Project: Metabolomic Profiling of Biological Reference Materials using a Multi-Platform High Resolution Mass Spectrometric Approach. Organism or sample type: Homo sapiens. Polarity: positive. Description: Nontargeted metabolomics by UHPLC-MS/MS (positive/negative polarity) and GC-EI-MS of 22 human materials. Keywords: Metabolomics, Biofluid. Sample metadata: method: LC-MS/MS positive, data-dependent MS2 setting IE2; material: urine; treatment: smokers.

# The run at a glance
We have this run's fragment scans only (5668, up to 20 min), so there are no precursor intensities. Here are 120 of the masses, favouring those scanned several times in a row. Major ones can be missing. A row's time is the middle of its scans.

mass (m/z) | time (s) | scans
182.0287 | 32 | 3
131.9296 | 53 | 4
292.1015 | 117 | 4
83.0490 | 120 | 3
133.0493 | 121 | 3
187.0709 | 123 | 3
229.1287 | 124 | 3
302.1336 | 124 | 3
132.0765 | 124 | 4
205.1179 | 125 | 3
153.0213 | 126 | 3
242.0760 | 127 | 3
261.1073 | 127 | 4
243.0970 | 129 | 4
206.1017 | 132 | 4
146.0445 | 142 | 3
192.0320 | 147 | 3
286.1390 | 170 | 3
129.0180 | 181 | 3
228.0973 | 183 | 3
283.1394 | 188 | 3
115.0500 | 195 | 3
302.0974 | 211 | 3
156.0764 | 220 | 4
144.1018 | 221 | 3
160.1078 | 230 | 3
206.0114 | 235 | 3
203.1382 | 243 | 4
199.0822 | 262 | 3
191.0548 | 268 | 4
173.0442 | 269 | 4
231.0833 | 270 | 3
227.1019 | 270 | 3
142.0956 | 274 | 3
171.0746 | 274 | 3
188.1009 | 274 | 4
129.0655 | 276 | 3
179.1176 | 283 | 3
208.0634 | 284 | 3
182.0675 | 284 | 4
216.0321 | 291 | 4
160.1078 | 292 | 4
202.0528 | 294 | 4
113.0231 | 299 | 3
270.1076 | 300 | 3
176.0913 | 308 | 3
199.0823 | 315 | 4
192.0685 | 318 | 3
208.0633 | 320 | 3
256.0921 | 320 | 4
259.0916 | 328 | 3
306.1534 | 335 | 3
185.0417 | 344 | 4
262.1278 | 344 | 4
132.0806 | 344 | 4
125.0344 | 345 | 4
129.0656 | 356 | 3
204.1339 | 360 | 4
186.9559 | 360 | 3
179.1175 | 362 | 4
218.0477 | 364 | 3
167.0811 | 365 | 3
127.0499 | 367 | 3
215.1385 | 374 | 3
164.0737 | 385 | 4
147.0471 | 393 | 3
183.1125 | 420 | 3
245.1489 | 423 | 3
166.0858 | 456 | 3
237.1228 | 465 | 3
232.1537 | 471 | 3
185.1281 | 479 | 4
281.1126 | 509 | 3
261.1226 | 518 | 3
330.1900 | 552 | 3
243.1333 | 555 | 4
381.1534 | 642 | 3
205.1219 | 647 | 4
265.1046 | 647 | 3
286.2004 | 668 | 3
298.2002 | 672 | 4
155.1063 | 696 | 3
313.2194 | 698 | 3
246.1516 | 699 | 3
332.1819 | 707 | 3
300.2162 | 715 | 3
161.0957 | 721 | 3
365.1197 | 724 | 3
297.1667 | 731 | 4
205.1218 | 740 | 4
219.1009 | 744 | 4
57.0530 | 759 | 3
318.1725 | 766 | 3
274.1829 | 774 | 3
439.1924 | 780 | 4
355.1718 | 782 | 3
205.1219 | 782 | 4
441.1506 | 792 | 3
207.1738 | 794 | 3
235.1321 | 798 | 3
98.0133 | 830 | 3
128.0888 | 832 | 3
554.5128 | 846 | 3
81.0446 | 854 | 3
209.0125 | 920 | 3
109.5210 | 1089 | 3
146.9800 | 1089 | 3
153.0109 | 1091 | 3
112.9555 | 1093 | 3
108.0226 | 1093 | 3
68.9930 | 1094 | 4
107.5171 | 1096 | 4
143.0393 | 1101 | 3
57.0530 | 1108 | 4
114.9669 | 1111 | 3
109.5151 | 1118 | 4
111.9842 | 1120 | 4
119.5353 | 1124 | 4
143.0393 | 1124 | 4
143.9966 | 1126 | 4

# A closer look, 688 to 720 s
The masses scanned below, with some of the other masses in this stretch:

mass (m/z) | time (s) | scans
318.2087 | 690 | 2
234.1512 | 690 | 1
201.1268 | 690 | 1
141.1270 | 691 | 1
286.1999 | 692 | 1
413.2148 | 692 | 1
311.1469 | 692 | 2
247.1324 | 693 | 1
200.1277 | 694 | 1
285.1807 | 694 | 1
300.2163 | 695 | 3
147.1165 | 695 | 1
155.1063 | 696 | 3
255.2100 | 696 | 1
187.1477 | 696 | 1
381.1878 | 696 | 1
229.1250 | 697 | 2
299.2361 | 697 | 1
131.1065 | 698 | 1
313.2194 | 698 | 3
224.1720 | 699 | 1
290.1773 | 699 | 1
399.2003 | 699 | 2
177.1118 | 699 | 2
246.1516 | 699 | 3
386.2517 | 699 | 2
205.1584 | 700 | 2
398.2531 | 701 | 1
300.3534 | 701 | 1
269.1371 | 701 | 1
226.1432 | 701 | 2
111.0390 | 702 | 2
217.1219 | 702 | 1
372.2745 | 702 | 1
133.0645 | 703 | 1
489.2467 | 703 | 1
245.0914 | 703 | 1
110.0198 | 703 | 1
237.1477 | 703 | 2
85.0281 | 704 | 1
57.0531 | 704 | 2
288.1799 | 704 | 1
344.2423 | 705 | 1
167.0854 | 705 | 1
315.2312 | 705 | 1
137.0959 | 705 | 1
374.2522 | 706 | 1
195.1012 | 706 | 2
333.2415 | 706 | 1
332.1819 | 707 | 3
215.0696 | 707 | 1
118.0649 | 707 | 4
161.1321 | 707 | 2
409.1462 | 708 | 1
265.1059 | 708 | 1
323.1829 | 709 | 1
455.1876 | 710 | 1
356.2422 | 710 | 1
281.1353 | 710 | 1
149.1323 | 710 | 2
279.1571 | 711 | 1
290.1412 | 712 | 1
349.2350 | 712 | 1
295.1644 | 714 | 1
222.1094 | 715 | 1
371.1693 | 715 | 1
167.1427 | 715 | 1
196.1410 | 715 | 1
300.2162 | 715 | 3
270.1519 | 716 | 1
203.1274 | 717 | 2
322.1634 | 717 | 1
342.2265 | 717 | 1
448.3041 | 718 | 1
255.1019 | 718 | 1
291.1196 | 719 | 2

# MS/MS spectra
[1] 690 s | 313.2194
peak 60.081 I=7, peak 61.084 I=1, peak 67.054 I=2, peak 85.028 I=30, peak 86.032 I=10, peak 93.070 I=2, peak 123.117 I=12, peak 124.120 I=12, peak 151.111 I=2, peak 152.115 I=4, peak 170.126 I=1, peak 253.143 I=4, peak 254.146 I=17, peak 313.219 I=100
Precursor loses C3H9N to 254.146. By mass alone: 151.111 C10H15O+, 123.117 C9H15+, 93.070 C7H9+, 85.028 C4H5O2+, 67.054 C5H7+, 60.081 C3H10N+. Possible markers: 85.028 (the acylcarnitine marker).

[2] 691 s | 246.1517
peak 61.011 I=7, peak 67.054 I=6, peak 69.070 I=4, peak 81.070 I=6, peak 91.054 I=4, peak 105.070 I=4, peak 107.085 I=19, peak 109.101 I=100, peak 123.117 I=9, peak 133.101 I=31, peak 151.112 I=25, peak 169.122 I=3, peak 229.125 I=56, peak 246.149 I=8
The ion is C12H24NO2S+. (p = 0.97).
Assigned peaks:
  m/z 229.125 C12H21O2S+ (NH3 lost)
  m/z 151.112 C10H15O+
  m/z 133.101 C10H13+
  m/z 123.117 C9H15+ (C3H9NO2S lost)
  m/z 109.101 C8H13+ (C4H11NO2S lost)
  m/z 107.085 C8H11+
  m/z 91.054 C7H7+
  m/z 81.070 C6H9+ (C6H15NO2S lost)
  m/z 67.054 C5H7+ (C7H17NO2S lost)
  m/z 61.011 C2H5S+ (C10H19NO2 lost)

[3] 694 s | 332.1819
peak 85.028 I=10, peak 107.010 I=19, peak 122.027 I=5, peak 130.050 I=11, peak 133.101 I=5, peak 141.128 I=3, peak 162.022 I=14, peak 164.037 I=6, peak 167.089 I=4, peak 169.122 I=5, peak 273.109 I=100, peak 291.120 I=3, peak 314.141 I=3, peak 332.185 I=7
Tentative composition C17H27NNaO4+. (p = 0.77). Class: Fatty Acyls.
Assigned peaks:
  m/z 332.185 C17H27NNaO4+ precursor
  m/z 273.109 C14H18NaO4+ (C3H9N lost)
  m/z 169.122 C10H17O2+ (C7H10NNaO2 lost)
  m/z 133.101 C10H13+ (C7H14NNaO4 lost)
  m/z 130.050 C5H8NO3+
  m/z 107.010 C4H4NaO2+
  m/z 85.028 C4H5O2+

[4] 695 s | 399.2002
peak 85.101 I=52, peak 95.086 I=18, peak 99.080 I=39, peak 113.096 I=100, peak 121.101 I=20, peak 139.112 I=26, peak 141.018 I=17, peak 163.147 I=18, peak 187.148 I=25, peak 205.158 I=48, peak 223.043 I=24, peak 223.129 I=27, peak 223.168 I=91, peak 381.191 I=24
The ion is C20H31O8+. (p = 0.93).
Assigned peaks:
  m/z 381.191 C20H29O7+ (H2O lost)
  m/z 223.168 C14H23O2+ (C6H8O6 lost)
  m/z 205.158 C14H21O+ (C6H10O7 lost)
  m/z 187.148 C14H19+
  m/z 163.147 C12H19+
  m/z 141.018 C6H5O4+
  m/z 139.112 C9H15O+
  m/z 121.101 C9H13+
  m/z 113.096 C7H13O+
  m/z 99.080 C6H11O+
  m/z 95.086 C7H11+
  m/z 85.101 C6H13+

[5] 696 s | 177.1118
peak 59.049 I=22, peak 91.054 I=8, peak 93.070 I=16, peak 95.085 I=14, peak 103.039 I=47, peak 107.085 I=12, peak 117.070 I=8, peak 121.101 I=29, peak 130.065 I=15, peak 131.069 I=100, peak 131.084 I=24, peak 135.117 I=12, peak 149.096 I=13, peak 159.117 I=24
Tentative composition C8H17O4+. Possibly formed in the source.

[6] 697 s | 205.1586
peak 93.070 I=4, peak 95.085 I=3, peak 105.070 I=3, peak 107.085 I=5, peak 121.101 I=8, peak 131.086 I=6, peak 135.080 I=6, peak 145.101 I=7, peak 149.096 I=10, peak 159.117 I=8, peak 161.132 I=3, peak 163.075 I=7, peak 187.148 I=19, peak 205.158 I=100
The ion is C14H21O+. (p = 1.00).
Assigned peaks:
  m/z 205.158 C14H21O+ precursor
  m/z 187.148 C14H19+ (H2O lost)
  m/z 161.132 C12H17+ (C2H4O lost)
  m/z 159.117 C12H15+ (C2H6O lost)
  m/z 149.096 C10H13O+ (C4H8 lost)
  m/z 145.101 C11H13+ (C3H8O lost)
  m/z 135.080 C9H11O+ (C5H10 lost)
  m/z 131.086 C10H11+ (C4H10O lost)
  m/z 121.101 C9H13+ (C5H8O lost)
  m/z 107.085 C8H11+ (C6H10O lost)
  m/z 105.070 C8H9+ (C6H12O lost)
  m/z 95.085 C7H11+ (C7H10O lost)
  m/z 93.070 C7H9+ (C7H12O lost)

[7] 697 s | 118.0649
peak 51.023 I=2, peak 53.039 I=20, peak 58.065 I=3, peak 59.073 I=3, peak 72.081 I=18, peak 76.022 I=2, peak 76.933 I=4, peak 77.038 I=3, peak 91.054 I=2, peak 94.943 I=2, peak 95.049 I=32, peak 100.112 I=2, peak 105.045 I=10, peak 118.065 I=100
The ion is C8H8N+.

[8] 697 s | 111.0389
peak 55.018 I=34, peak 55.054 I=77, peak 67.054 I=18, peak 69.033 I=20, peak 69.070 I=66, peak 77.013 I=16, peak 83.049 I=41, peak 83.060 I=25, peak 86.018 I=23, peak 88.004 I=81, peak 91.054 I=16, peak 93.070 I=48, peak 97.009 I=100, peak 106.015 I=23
Unknown.

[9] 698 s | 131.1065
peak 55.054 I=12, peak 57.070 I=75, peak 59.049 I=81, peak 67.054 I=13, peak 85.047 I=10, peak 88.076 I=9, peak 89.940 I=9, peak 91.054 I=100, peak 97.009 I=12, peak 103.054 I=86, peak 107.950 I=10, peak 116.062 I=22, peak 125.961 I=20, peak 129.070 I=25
Ion C7H15O2+, likely [M+H]+ of C7H14O2; structure open.

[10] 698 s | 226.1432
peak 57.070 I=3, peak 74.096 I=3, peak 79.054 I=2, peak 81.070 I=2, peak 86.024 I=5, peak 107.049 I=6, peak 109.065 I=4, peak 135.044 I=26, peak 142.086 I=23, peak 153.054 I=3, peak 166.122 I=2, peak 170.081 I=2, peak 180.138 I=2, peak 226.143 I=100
The ion is C12H20NO3+. (p = 0.99).
Assigned peaks:
  m/z 226.143 C12H20NO3+ precursor
  m/z 180.138 C11H18NO+ (CH2O2 lost)
  m/z 170.081 C8H12NO3+ (C4H8 lost)
  m/z 166.122 C10H16NO+ (C2H4O2 lost)
  m/z 153.054 C8H9O3+ (C4H11N lost)
  m/z 142.086 C7H12NO2+ (C5H8O lost)
  m/z 109.065 C7H9O+ (C5H11NO2 lost)
  m/z 107.049 C7H7O+ (C5H13NO2 lost)
  m/z 86.024 C3H4NO2+ (C9H16O lost)
  m/z 81.070 C6H9+ (C6H11NO3 lost)
  m/z 79.054 C6H7+ (C6H13NO3 lost)
  m/z 74.096 C4H12N+ (C8H8O3 lost)
  m/z 57.070 C4H9+ (C8H11NO3 lost)

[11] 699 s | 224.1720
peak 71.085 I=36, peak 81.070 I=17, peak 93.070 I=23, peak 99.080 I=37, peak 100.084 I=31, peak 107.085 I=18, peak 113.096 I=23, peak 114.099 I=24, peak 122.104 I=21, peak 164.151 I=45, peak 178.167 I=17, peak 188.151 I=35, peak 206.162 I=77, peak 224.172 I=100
The ion is C14H23O2+. What was isolated is the M+1 isotope of that ion.

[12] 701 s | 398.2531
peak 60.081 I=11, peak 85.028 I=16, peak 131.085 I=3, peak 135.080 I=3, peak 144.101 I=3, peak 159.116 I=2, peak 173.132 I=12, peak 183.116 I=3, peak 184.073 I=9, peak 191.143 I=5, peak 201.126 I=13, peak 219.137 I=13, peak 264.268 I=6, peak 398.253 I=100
Lipid: CAR 14:3;O2 (C21H35NO6, [M+H]+). The places of the oxygens and of any double bond are not determined.
Assigned peaks:
  m/z 398.253 C21H36NO6+ precursor
  m/z 264.268 C18H34N+ (C3H2O6 lost)
  m/z 219.137 C14H19O2+ (C7H17NO4 lost)
  m/z 201.126 C14H17O+
  m/z 191.143 C13H19O+
  m/z 183.116 C14H15+
  m/z 173.132 C13H17+
  m/z 159.116 C12H15+
  m/z 144.101 C7H14NO2+
  m/z 135.080 C9H11O+
  m/z 131.085 C10H11+
  m/z 85.028 C4H5O2+
  m/z 60.081 C3H10N+

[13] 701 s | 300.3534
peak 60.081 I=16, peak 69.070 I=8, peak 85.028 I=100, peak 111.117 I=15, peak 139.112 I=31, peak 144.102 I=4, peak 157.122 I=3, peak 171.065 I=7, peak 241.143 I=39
By mass alone: 85.028 C4H5O2+, 69.070 C5H9+, 60.081 C3H10N+. Possible markers: 85.028 (the acylcarnitine marker).

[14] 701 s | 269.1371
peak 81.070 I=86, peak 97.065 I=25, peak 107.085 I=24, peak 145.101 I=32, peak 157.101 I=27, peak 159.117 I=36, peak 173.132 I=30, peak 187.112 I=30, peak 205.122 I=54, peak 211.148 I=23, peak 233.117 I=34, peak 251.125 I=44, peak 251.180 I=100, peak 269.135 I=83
Tentative composition C14H21O5+. (p = 0.83).
Assigned peaks:
  m/z 233.117 C14H17O3+ (2 H2O lost)
  m/z 205.122 C13H17O2+ (CH2O2 + H2O lost)
  m/z 187.112 C13H15O+
  m/z 173.132 C13H17+ (CH4O5 lost)
  m/z 159.117 C12H15+ (C2H6O5 lost)
  m/z 157.101 C12H13+
  m/z 145.101 C11H13+ (C3H8O5 lost)
  m/z 107.085 C8H11+ (C6H10O5 lost)
  m/z 97.065 C6H9O+ (C8H12O4 lost)
  m/z 81.070 C6H9+ (C8H12O5 lost)

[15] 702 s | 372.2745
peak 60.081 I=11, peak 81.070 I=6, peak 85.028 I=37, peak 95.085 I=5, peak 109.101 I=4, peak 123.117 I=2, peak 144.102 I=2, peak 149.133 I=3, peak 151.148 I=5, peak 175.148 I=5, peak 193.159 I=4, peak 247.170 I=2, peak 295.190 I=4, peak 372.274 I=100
CAR 13:1;O, C20H37NO5, [M+H]+; acylcarnitine by its class-specific fragments. The places of the oxygens and of any double bond are not determined.
Assigned peaks:
  m/z 372.274 C20H38NO5+ precursor
  m/z 295.190 C17H27O4+
  m/z 193.159 C13H21O+ (C7H17NO4 lost)
  m/z 175.148 C13H19+
  m/z 151.148 C11H19+
  m/z 149.133 C11H17+
  m/z 144.102 C7H14NO2+
  m/z 123.117 C9H15+
  m/z 109.101 C8H13+
  m/z 95.085 C7H11+
  m/z 85.028 C4H5O2+
  m/z 81.070 C6H9+
  m/z 60.081 C3H10N+

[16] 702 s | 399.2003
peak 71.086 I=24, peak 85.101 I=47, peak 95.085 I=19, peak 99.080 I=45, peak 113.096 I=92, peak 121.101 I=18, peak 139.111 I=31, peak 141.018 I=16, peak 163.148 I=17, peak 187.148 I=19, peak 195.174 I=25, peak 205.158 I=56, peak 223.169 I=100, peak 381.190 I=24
The ion is C20H31O8+. (p = 0.93).
Assigned peaks:
  m/z 381.190 C20H29O7+ (H2O lost)
  m/z 223.169 C14H23O2+ (C6H8O6 lost)
  m/z 205.158 C14H21O+ (C6H10O7 lost)
  m/z 195.174 C13H23O+
  m/z 187.148 C14H19+
  m/z 163.148 C12H19+
  m/z 141.018 C6H5O4+
  m/z 139.111 C9H15O+
  m/z 121.101 C9H13+
  m/z 113.096 C7H13O+
  m/z 99.080 C6H11O+
  m/z 95.085 C7H11+
  m/z 85.101 C6H13+
  m/z 71.086 C5H11+

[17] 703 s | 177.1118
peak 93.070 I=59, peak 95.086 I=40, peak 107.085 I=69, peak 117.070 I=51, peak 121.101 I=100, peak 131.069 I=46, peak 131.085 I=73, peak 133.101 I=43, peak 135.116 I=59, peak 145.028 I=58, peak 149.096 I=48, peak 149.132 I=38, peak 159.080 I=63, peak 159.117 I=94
Tentative composition C8H17O4+. Possibly formed in the source.

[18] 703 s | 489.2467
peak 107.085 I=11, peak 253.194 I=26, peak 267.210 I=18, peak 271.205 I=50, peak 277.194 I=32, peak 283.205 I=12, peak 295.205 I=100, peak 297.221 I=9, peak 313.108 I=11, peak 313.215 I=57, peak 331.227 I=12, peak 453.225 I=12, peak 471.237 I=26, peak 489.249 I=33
The ion is C27H37O8+. (p = 0.95).
Assigned peaks:
  m/z 489.249 C27H37O8+ precursor
  m/z 471.237 C27H35O7+ (H2O lost)
  m/z 453.225 C27H33O6+ (2 H2O lost)
  m/z 331.227 C21H31O3+ (C6H6O5 lost)
  m/z 313.215 C21H29O2+ (C6H8O6 lost)
  m/z 313.108 C18H17O5+ (C9H20O3 lost)
  m/z 297.221 C21H29O+ (C6H8O7 lost)
  m/z 295.205 C21H27O+ (C6H10O7 lost)
  m/z 283.205 C20H27O+
  m/z 277.194 C21H25+
  m/z 271.205 C19H27O+
  m/z 267.210 C20H27+
  m/z 253.194 C19H25+
  m/z 107.085 C8H11+

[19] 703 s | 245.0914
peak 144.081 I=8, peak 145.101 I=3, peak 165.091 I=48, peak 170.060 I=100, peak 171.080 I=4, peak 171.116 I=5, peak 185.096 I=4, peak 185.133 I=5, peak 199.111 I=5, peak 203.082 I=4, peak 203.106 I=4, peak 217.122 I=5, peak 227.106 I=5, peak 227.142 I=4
Ion C13H13N2O3+, likely [M+H]+ of C13H12N2O3; structure open. (p = 0.92). Class: Carboxylic acids and derivatives.
Assigned peaks:
  m/z 171.080 C12H11O+ (CH2N2O2 lost)
  m/z 170.060 C11H8NO+ (C2H5NO2 lost)
  m/z 144.081 C10H10N+ (C3H3NO3 lost)
Ranked candidates for C13H12N2O3 [M+H]+:
  36% Indolyl-3-acryloylglycine, O=C(O)CNC(=O)C=Cc1c[nH]c2ccccc12
  24% 2-[3-(1H-indol-2-yl)prop-2-enoylamino]acetic acid, O=C(O)CNC(=O)C=Cc1cc2ccccc2[nH]1
  40% none of these

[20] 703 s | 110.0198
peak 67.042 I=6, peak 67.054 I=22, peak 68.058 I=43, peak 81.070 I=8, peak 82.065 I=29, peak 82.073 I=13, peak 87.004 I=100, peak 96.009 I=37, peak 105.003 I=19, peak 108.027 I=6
Likely inorganic or metal-containing ion. This scan alone may not settle the call. (p = 0.90)

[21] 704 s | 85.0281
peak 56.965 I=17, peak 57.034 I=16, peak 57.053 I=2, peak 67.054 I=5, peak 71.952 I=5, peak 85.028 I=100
The ion is C4H5O2+. Possibly formed in the source.

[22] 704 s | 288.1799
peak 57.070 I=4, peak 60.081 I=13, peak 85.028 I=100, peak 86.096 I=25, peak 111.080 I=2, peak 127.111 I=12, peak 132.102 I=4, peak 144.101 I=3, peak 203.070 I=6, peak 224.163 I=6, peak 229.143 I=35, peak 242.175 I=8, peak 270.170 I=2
Level 3: CAR 7:1;O | C14H25NO5 | [M+H]+. Only the carbons, unsaturation and extra oxygens of the chain are known.
Assigned peaks:
  m/z 242.175 C13H24NO3+ (CH2O2 lost)
  m/z 229.143 C12H21O4+ (C2H5NO lost)
  m/z 224.163 C13H22NO2+ (CH2O2 + H2O lost)
  m/z 132.102 C6H14NO2+ (C8H12O3 lost)
  m/z 127.111 C8H15O+ (C6H11NO4 lost)
  m/z 86.096 C5H12N+
  m/z 85.028 C4H5O2+
  m/z 60.081 C3H10N+

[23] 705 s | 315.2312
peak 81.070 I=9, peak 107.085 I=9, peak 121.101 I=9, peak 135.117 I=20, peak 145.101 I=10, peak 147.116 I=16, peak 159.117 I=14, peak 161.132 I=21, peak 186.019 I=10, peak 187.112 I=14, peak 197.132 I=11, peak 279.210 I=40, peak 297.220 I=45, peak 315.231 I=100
The ion is C21H31O2+. (p = 1.00). Class: Steroids and steroid derivatives.
Assigned peaks:
  m/z 315.231 C21H31O2+ precursor
  m/z 297.220 C21H29O+ (H2O lost)
  m/z 279.210 C21H27+ (2 H2O lost)
  m/z 197.132 C15H17+ (C6H14O2 lost)
  m/z 187.112 C13H15O+ (C8H16O lost)
  m/z 161.132 C12H17+ (C9H14O2 lost)
  m/z 159.117 C12H15+ (C9H16O2 lost)
  m/z 147.116 C11H15+ (C10H16O2 lost)
  m/z 145.101 C11H13+ (C10H18O2 lost)
  m/z 135.117 C10H15+ (C11H16O2 lost)
  m/z 121.101 C9H13+ (C12H18O2 lost)
  m/z 107.085 C8H11+
  m/z 81.070 C6H9+
Ranked candidates:
  4% CC(=O)C1CCC2(O)C3CCC4=CC(O)CCC4(C)C3CCC12C as [M+H-H2O]+
  4% 16-Dehydropregnenolone, CC(=O)C1=CCC2C3CC=C4CC(O)CCC4(C)C3CCC12C as [M+H]+
  3% 7alpha-hydroxypregnenolone, CC(=O)C1CCC2C3C(O)C=C4CC(O)CCC4(C)C3CCC12C as [M+H-H2O]+
  3% CC(=O)C1CCC2C3CC(O)C4CC(O)CCC4(C)C3=CCC12C as [M+H-H2O]+
  86% none of these

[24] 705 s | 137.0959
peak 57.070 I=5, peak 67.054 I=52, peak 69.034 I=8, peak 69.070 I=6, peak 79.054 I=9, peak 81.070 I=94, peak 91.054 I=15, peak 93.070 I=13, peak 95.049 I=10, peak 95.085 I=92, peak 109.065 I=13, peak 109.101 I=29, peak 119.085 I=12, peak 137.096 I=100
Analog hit: Myrtenal | CC1(C)C2CC=C(C=O)C1C2 | [M+H]+ | delta -14.0157 | -CH2. (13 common, 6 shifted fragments) So [M+H]+ of C9H12O. Likely change: one CH2 fewer (demethylated form or lower homolog). The link is tentative.
Assigned peaks:
  m/z 137.096 C9H13O+ precursor
  m/z 119.085 C9H11+ (H2O lost)
  m/z 109.101 C8H13+ (CO lost)
  m/z 109.065 C7H9O+ (C2H4 lost)
  m/z 95.085 C7H11+ (C2H2O lost)
  m/z 95.049 C6H7O+ (C3H6 lost)
  m/z 93.070 C7H9+ (C2H4O lost)
  m/z 91.054 C7H7+ (C2H6O lost)
  m/z 81.070 C6H9+ (C3H4O lost)
  m/z 79.054 C6H7+ (C3H6O lost)
  m/z 69.070 C5H9+ (C4H4O lost)
  m/z 69.034 C4H5O+ (C5H8 lost)
  m/z 67.054 C5H7+ (C4H6O lost)
  m/z 57.070 C4H9+ (C5H4O lost)

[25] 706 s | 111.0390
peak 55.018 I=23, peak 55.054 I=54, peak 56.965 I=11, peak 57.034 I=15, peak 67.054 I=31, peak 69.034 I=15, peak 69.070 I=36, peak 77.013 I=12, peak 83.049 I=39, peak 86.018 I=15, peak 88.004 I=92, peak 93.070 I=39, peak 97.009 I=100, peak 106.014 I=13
Not annotated.

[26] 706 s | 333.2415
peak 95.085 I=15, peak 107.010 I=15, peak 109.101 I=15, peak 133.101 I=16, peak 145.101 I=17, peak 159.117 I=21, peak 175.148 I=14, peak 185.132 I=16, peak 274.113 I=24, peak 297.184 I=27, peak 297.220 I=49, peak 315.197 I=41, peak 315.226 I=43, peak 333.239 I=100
Precursor loses 2 H2O to 297.220. By mass alone: 159.117 C12H15+, 145.101 C11H13+, 133.101 C10H13+, 109.101 C8H13+, 95.085 C7H11+.

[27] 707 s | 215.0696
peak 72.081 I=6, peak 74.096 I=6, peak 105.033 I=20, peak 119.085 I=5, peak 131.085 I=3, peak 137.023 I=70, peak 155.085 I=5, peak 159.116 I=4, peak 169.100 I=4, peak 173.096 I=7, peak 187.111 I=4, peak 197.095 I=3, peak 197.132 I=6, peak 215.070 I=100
Ion C13H11O3+, likely [M+H]+ of C13H10O3; structure open. (p = 0.86).
Assigned peaks:
  m/z 215.070 C13H11O3+ precursor
  m/z 137.023 C7H5O3+ (C6H6 lost)
  m/z 131.085 C10H11+ (C3O3 lost)
  m/z 105.033 C7H5O+ (C6H6O2 lost)
Ranked candidates for C13H10O3 [M+H]+:
  39% 2,4-Dihydroxybenzophenone, O=C(c1ccccc1)c1ccc(O)cc1O
  61% none of these

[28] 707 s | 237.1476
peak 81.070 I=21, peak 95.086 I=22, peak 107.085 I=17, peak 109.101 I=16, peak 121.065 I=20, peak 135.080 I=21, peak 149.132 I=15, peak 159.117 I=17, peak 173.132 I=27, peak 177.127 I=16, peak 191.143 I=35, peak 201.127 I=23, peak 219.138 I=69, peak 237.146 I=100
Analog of parthenolide (C=C1C(=O)OC2C1CCC(C)=CCCC1(C)OC21); mass difference -12.0000, -C. 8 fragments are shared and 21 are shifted. Likely C14H20O3, observed as [M+H]+. Treat the relationship as a lead only.
Assigned peaks:
  m/z 237.146 C14H21O3+ precursor
  m/z 219.138 C14H19O2+ (H2O lost)
  m/z 201.127 C14H17O+ (2 H2O lost)
  m/z 191.143 C13H19O+ (CH2O2 lost)
  m/z 177.127 C12H17O+ (C2H4O2 lost)
  m/z 173.132 C13H17+ (CH2O2 + H2O lost)
  m/z 159.117 C12H15+ (C2H6O3 lost)
  m/z 149.132 C11H17+ (C3H4O3 lost)
  m/z 135.080 C9H11O+ (C5H10O2 lost)
  m/z 121.065 C8H9O+ (C6H12O2 lost)
  m/z 109.101 C8H13+ (C6H8O3 lost)
  m/z 107.085 C8H11+ (C6H10O3 lost)
  m/z 95.086 C7H11+ (C7H10O3 lost)
  m/z 81.070 C6H9+ (C8H12O3 lost)

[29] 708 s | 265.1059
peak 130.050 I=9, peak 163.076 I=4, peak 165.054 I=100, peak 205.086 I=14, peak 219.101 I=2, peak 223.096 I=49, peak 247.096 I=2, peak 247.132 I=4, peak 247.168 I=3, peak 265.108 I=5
The ion is C14H17O5+. (p = 0.98).
Assigned peaks:
  m/z 265.108 C14H17O5+ precursor
  m/z 223.096 C12H15O4+ (C2H2O lost)
  m/z 205.086 C12H13O3+ (C2H4O2 lost)
  m/z 165.054 C9H9O3+ (C5H8O2 lost)

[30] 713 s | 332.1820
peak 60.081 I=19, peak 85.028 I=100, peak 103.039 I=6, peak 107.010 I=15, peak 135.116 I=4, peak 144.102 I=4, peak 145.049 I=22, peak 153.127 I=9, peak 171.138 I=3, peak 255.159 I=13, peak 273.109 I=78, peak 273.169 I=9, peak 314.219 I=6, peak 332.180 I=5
Ion C17H27NNaO4+, likely [M+Na]+ of C17H27NO4; structure open. (p = 0.71). Class: Fatty Acyls. This scan alone may not settle the call.
Assigned peaks:
  m/z 332.180 C17H27NNaO4+ precursor
  m/z 273.109 C14H18NaO4+ (C3H9N lost)
  m/z 255.159 C14H23O4+ (C3H4NNa lost)
  m/z 153.127 C10H17O+ (C7H10NNaO3 lost)
  m/z 145.049 C6H9O4+ (C11H18NNa lost)
  m/z 144.102 C7H14NO2+ (C10H13NaO2 lost)
  m/z 107.010 C4H4NaO2+
  m/z 103.039 C4H7O3+
  m/z 85.028 C4H5O2+
  m/z 60.081 C3H10N+

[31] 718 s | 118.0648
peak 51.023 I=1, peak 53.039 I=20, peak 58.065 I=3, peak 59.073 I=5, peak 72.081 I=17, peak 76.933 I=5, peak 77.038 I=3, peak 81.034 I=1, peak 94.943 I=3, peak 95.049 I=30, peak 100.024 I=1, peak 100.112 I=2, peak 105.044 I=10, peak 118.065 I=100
The ion is C8H8N+.

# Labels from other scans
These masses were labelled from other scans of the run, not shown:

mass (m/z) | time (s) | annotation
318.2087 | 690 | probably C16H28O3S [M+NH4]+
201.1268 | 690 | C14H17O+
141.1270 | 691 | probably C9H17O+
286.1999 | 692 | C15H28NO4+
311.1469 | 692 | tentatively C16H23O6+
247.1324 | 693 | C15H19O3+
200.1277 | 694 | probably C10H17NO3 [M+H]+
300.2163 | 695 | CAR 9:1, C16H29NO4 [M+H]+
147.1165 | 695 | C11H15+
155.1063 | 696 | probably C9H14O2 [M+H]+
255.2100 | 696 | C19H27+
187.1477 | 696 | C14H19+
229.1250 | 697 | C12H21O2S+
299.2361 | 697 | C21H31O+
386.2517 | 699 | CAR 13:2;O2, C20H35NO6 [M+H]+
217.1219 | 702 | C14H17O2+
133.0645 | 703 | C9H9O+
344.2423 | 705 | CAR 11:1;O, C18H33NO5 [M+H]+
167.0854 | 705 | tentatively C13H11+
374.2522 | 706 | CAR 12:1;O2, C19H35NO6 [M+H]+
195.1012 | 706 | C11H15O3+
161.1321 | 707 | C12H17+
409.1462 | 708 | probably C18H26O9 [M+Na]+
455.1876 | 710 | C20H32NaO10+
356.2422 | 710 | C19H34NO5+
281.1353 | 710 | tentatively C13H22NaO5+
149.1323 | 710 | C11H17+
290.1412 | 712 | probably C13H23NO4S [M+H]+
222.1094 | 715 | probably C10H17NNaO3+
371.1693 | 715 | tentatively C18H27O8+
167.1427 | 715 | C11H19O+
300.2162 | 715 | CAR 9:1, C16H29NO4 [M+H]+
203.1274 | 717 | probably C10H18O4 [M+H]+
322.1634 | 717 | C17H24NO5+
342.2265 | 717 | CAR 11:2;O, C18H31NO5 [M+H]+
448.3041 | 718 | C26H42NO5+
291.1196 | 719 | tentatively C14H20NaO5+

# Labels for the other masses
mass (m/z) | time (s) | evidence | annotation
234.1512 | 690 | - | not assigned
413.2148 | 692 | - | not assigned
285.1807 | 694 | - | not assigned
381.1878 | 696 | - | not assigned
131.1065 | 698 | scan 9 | probably C7H14O2 [M+H]+
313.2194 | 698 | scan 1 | not assigned
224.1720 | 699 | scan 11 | perhaps an isotope peak of C14H23O2+
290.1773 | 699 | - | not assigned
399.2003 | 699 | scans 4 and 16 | C20H31O8+
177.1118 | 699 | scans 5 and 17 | tentatively C8H17O4+
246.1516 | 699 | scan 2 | C12H24NO2S+
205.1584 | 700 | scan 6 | C14H21O+
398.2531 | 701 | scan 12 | CAR 14:3;O2, C21H35NO6 [M+H]+
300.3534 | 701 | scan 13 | not assigned
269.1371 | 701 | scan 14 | tentatively C14H21O5+
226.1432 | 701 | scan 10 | C12H20NO3+
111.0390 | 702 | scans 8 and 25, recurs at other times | not assigned (perhaps background, or a peak's tail)
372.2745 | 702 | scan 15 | CAR 13:1;O, C20H37NO5 [M+H]+
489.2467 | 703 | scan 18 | C27H37O8+
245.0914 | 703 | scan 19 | probably C13H12N2O3 [M+H]+
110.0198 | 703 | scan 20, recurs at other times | probably an inorganic or metal-containing ion (perhaps background, or a peak's tail)
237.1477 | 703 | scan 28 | probably C14H20O3 [M+H]+
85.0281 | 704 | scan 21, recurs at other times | probably C4H5O2+ (perhaps background, or a peak's tail)
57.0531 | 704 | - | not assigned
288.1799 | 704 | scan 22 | CAR 7:1;O, C14H25NO5 [M+H]+
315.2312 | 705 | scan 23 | C21H31O2+
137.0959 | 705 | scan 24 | probably C9H12O [M+H]+
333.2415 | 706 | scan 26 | not assigned
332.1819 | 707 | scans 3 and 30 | probably C17H27NO4 [M+Na]+
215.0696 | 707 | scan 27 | probably C13H10O3 [M+H]+
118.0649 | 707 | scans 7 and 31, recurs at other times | probably C8H8N+ (perhaps background, or a peak's tail)
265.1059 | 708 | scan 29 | C14H17O5+
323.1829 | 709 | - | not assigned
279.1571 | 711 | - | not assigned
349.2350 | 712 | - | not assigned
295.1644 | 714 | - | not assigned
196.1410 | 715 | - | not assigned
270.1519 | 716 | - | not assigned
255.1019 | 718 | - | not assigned